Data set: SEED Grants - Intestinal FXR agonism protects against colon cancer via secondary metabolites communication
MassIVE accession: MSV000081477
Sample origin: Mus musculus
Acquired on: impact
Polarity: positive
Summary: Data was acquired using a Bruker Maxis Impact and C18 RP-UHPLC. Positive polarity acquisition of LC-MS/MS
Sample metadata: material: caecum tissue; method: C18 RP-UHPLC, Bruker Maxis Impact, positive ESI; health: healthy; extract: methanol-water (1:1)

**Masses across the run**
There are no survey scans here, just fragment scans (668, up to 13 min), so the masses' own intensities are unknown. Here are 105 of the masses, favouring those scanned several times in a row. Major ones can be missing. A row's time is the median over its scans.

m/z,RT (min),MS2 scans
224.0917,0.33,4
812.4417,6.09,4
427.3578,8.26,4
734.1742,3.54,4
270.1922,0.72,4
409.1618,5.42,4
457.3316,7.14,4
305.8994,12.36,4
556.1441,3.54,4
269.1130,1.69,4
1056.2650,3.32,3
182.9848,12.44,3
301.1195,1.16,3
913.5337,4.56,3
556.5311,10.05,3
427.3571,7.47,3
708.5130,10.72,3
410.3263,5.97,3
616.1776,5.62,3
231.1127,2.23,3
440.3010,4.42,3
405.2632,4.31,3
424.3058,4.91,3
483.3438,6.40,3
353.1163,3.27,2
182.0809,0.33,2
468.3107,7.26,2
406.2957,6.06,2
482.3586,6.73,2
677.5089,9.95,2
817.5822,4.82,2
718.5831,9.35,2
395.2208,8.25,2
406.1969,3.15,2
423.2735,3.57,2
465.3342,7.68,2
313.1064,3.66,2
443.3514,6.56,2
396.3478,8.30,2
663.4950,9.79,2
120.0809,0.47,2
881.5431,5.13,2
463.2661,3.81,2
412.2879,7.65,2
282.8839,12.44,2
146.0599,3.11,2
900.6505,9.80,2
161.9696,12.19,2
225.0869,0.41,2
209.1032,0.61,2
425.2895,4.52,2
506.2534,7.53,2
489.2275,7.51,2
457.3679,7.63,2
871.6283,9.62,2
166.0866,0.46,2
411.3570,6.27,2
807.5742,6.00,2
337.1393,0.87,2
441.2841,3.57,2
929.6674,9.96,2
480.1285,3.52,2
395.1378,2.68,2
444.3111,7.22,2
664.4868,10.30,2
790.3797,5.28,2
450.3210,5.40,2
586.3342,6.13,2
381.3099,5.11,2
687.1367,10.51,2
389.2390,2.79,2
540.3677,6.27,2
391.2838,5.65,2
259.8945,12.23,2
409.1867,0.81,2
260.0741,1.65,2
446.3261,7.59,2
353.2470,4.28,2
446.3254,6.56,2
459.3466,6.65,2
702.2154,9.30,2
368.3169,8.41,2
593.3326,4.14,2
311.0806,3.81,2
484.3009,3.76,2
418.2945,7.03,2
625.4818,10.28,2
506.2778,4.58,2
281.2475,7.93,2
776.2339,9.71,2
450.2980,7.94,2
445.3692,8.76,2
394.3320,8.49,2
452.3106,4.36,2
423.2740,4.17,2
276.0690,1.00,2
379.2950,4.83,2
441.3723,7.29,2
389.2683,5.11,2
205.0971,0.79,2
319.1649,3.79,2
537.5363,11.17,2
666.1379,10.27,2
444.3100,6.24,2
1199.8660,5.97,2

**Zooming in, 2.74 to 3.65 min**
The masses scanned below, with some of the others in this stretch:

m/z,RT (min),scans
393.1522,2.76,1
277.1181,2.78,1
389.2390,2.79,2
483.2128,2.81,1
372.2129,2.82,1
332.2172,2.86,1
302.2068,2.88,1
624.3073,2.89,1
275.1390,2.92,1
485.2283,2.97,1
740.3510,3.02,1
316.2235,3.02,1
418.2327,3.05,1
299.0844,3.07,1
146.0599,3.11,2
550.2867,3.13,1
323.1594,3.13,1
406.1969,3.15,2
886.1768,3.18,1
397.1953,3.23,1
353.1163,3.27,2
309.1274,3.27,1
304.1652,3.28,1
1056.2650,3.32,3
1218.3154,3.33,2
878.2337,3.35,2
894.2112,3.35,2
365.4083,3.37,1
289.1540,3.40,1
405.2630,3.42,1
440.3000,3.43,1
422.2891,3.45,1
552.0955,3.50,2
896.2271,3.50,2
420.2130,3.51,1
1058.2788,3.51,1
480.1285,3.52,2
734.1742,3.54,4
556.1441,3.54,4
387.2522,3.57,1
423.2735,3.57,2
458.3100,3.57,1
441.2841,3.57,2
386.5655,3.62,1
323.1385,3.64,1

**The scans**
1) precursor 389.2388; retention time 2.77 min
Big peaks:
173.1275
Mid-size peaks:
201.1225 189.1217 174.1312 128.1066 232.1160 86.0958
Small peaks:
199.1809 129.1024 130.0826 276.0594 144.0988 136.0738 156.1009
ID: Best ion formula, uncertain: C17H33N4O6+. A better scan would help confirm this.

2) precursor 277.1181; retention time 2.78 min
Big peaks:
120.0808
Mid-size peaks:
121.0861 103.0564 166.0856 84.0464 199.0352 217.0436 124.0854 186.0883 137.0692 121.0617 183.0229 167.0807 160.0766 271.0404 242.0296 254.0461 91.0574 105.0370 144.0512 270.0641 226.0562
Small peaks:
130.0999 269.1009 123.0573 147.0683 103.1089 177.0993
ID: Assigned ions: 166.0856 C9H12NO2+, 120.0808 C8H10N+. The ion is C14H17N2O4+. Class: Carboxylic acids and derivatives.
Structure candidates, most likely first:
0.28 Glutamylphenylalanine, NC(CCC(=O)NC(Cc1ccccc1)C(=O)O)C(=O)O as [M+H-H2O]+
0.03 CC1OC(=O)C(Cc2ccccc2)NC(=O)CNC1=O as [M+H]+ (in silico)
0.69 something else

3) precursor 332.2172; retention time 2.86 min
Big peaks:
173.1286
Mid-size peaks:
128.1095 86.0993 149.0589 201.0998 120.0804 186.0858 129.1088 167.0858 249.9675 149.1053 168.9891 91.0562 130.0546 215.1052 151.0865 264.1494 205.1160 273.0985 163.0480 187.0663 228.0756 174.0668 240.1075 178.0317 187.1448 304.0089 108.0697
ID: C15H30N3O5+; most likely C15H29N3O5 as [M+H]+. No structure assigned. Class: Carboxylic acids and derivatives. A better scan would help confirm this.

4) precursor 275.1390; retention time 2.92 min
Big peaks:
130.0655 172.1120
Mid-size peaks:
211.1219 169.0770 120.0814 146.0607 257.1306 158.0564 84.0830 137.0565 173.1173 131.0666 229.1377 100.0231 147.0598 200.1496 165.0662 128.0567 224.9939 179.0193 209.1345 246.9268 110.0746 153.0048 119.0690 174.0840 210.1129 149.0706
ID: Peaks explained: 172.1120 C12H14N+, 169.0770 C11H9N2+, 130.0655 C9H8N+. C15H19N2O3+; most likely C15H18N2O3 as [M+H]+. No structure assigned.

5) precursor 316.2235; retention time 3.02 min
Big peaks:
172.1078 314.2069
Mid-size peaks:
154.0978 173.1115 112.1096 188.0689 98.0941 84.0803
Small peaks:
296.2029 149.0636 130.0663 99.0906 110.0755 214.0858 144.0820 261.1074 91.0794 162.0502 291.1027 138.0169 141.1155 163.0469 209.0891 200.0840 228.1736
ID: Best ion formula, uncertain: C15H30N3O4+. A better scan would help confirm this.

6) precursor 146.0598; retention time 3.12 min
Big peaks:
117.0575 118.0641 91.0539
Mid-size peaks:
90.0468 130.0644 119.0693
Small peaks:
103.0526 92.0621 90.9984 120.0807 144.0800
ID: Assigned ions: 118.0641 C8H8N+, 91.0539 C7H7+. The ion is C9H8NO+.

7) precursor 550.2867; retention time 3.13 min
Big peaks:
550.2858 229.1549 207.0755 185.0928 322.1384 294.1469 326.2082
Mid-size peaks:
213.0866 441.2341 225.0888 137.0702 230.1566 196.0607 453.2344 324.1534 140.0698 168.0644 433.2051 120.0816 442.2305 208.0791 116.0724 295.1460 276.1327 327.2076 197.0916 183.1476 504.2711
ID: Assigned product ions: 326.2082 C16H28N3O4+, 229.1549 C11H21N2O3+, 213.0866 C9H13N2O4+, 185.0928 C8H13N2O3+. C26H40N5O8+; most likely C26H39N5O8 as [M+H]+. No structure assigned.

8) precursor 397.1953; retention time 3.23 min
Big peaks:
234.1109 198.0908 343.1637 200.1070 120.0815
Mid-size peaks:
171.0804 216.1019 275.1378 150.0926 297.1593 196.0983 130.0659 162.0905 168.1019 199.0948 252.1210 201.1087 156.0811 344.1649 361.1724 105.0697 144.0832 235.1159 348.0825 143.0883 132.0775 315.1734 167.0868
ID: Neutral losses: 3 H2O to 343.1637. Fragments with one fitting formula: 156.0811 C11H10N+, 105.0697 C8H9+.

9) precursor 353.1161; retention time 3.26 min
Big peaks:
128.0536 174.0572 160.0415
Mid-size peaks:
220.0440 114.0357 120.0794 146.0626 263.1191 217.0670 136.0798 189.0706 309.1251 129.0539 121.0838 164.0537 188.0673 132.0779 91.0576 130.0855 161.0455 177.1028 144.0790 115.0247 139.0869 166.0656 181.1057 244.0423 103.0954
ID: Peaks explained: 189.0706 C15H9+, 164.0537 C9H10NS+, 146.0626 C6H12NOS+, 136.0798 C5H14NOS+, 129.0539 C6H9O3+, 128.0536 C6H10NS+. Best ion formula, uncertain: C16H21N2O5S+.

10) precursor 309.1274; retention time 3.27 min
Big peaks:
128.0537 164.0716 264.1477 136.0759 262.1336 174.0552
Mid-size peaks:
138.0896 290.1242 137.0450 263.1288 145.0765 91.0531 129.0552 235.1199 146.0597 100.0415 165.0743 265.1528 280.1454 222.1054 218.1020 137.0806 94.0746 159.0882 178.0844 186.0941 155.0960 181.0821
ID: [M+H]+ of C15H20N2O3S; best candidate, uncertain: benzylpenilloic acid, CC1(C)SC(CNC(=O)Cc2ccccc2)NC1C(=O)O. A better scan would help confirm this.
Structure candidates for C15H20N2O3S [M+H]+, most likely first:
0.68 benzylpenilloic acid, CC1(C)SC(CNC(=O)Cc2ccccc2)NC1C(=O)O
0.32 something else

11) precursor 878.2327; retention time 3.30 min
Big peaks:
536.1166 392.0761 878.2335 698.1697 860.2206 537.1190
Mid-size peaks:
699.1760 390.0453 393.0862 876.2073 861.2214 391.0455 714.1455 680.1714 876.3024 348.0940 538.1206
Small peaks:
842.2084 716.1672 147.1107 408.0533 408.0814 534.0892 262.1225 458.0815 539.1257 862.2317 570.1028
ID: Neutral losses: H2O to 860.2206, C6H12O6 to 698.1697.

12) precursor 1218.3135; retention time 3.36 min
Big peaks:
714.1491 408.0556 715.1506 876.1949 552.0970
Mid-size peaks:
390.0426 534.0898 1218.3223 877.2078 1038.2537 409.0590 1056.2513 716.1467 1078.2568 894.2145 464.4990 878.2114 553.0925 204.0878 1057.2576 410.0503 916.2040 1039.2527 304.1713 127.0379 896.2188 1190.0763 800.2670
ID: Neutral losses: C6H12O6 to 1038.2537.

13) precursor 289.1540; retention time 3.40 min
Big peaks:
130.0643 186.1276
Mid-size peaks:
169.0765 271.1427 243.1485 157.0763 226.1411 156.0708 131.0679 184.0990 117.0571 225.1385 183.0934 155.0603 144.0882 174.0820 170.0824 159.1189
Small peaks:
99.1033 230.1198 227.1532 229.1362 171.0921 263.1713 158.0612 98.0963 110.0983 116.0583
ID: Assigned product ions: 186.1276 C13H16N+, 169.0765 C11H9N2+, 130.0643 C9H8N+. C16H21N2O3+; most likely C16H20N2O3 as [M+H]+. No structure assigned.

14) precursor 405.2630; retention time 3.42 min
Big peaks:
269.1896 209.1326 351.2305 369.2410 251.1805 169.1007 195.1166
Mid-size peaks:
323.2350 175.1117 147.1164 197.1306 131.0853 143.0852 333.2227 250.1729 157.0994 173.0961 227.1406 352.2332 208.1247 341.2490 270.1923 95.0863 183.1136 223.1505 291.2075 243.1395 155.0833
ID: Fragment formulas: 369.2410 C24H33O3+, 351.2305 C24H31O2+, 269.1896 C19H25O+, 209.1326 C16H17+. The ion is C24H37O5+. Class: Steroids and steroid derivatives.

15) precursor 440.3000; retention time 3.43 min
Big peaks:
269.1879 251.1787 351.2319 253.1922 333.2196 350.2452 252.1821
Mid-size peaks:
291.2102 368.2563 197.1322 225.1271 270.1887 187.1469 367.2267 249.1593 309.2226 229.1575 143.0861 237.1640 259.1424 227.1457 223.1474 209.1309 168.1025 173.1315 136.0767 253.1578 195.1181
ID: Best ion formula, uncertain: C24H42NO6+.

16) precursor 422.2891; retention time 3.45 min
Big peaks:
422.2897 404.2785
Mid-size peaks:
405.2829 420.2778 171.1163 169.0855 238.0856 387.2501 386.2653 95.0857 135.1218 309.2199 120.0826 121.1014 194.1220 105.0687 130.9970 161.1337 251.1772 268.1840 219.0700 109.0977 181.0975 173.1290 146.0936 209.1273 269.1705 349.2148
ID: Neutral losses: H2O to 404.2785. Assigned product ions: 404.2785 C24H38NO4+, 171.1163 C13H15+, 169.0855 C9H13O3+, 130.9970 C4H3O5+, 121.1014 C9H13+, 95.0857 C7H11+. Best ion formula, uncertain: C24H40NO5+.

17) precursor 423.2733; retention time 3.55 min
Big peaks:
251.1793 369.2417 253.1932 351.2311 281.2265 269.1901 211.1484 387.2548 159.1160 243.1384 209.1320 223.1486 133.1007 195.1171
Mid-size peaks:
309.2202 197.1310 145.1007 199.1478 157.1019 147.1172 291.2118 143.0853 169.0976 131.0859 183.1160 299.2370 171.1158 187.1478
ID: Neutral losses: 3 H2O to 369.2417. Peaks explained: 369.2417 C24H33O3+, 351.2311 C24H31O2+, 281.2265 C21H29+. C24H39O6+; most likely C24H38O6 as [M+H]+. No structure assigned. Class: Steroids and steroid derivatives.

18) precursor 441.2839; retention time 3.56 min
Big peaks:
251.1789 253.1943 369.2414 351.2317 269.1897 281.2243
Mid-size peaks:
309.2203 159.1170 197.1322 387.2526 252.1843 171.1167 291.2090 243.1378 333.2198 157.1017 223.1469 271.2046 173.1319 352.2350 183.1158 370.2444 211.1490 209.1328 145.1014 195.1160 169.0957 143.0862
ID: Neutral losses: 3 H2O to 387.2526. Best ion formula, uncertain: C24H41O7+. This ion alone may not settle the call.

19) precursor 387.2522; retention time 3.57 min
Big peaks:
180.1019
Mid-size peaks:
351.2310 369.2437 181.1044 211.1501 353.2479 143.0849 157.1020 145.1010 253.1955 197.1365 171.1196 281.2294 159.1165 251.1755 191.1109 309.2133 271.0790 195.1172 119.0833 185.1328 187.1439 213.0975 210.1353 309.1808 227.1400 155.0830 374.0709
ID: Neutral losses: 2 H2O to 351.2310. Fragment formulas: 369.2437 C24H33O3+, 351.2310 C24H31O2+, 253.1955 C19H25+, 157.1020 C12H13+, 145.1010 C11H13+, 143.0849 C11H11+. Best ion formula, uncertain: C24H35O4+. Much of the strong signal is not assigned to this ion.

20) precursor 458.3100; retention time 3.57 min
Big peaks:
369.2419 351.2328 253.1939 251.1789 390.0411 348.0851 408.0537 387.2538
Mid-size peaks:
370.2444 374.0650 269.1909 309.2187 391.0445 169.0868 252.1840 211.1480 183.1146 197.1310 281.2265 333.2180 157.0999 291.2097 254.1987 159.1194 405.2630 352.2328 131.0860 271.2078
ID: Assigned ions: 387.2538 C24H35O4+, 369.2419 C24H33O3+, 251.1789 C19H23+, 169.0868 C9H13O3+. Best ion formula, uncertain: C24H44NO7+. Much of the strong signal is not assigned to this ion.

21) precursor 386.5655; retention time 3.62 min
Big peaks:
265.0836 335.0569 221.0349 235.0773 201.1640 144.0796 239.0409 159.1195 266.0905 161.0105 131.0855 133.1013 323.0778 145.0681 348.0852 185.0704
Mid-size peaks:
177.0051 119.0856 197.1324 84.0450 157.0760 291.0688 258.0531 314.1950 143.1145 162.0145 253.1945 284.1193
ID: Fragments with one fitting formula: 157.0760 C10H9N2+, 133.1013 C10H13+, 131.0855 C10H11+, 119.0856 C9H11+, 84.0450 C4H6NO+. Often a marker: 84.0450 (glutamate or glutamine fragment); isomers are possible.

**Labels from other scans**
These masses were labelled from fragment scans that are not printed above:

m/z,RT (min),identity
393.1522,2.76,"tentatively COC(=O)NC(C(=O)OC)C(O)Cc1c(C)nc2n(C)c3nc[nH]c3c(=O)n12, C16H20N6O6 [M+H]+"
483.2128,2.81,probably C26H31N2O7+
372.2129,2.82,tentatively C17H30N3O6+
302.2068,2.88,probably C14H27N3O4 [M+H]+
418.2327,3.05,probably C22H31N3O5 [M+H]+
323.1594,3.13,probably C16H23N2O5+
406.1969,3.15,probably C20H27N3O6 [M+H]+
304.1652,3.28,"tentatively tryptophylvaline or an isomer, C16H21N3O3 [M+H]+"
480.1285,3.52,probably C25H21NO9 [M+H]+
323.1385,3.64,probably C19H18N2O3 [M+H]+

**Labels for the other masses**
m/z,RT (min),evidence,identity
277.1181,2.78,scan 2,C14H17N2O4+
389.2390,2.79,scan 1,tentatively C17H33N4O6+
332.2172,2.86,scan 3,probably C15H29N3O5 [M+H]+
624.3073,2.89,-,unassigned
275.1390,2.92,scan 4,probably C15H18N2O3 [M+H]+
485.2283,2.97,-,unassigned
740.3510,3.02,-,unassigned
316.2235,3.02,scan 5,tentatively C15H30N3O4+
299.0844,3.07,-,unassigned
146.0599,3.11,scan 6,C9H8NO+
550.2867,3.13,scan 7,probably C26H39N5O8 [M+H]+
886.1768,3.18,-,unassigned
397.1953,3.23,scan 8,unassigned
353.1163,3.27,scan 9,tentatively C16H21N2O5S+
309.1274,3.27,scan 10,"tentatively benzylpenilloic acid, C15H20N2O3S [M+H]+"
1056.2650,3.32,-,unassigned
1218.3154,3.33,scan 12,unassigned
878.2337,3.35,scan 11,unassigned
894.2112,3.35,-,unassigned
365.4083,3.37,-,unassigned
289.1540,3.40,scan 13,probably C16H20N2O3 [M+H]+
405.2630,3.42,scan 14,C24H37O5+
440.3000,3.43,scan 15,tentatively C24H42NO6+
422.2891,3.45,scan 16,tentatively C24H40NO5+
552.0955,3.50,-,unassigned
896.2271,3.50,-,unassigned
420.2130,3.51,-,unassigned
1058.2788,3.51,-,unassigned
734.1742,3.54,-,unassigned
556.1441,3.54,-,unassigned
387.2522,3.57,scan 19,tentatively C24H35O4+ (the spectrum may be mixed)
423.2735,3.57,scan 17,probably C24H38O6 [M+H]+
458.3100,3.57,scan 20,tentatively C24H44NO7+ (the spectrum may be mixed)
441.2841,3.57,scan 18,tentatively C24H41O7+
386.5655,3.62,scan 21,unassigned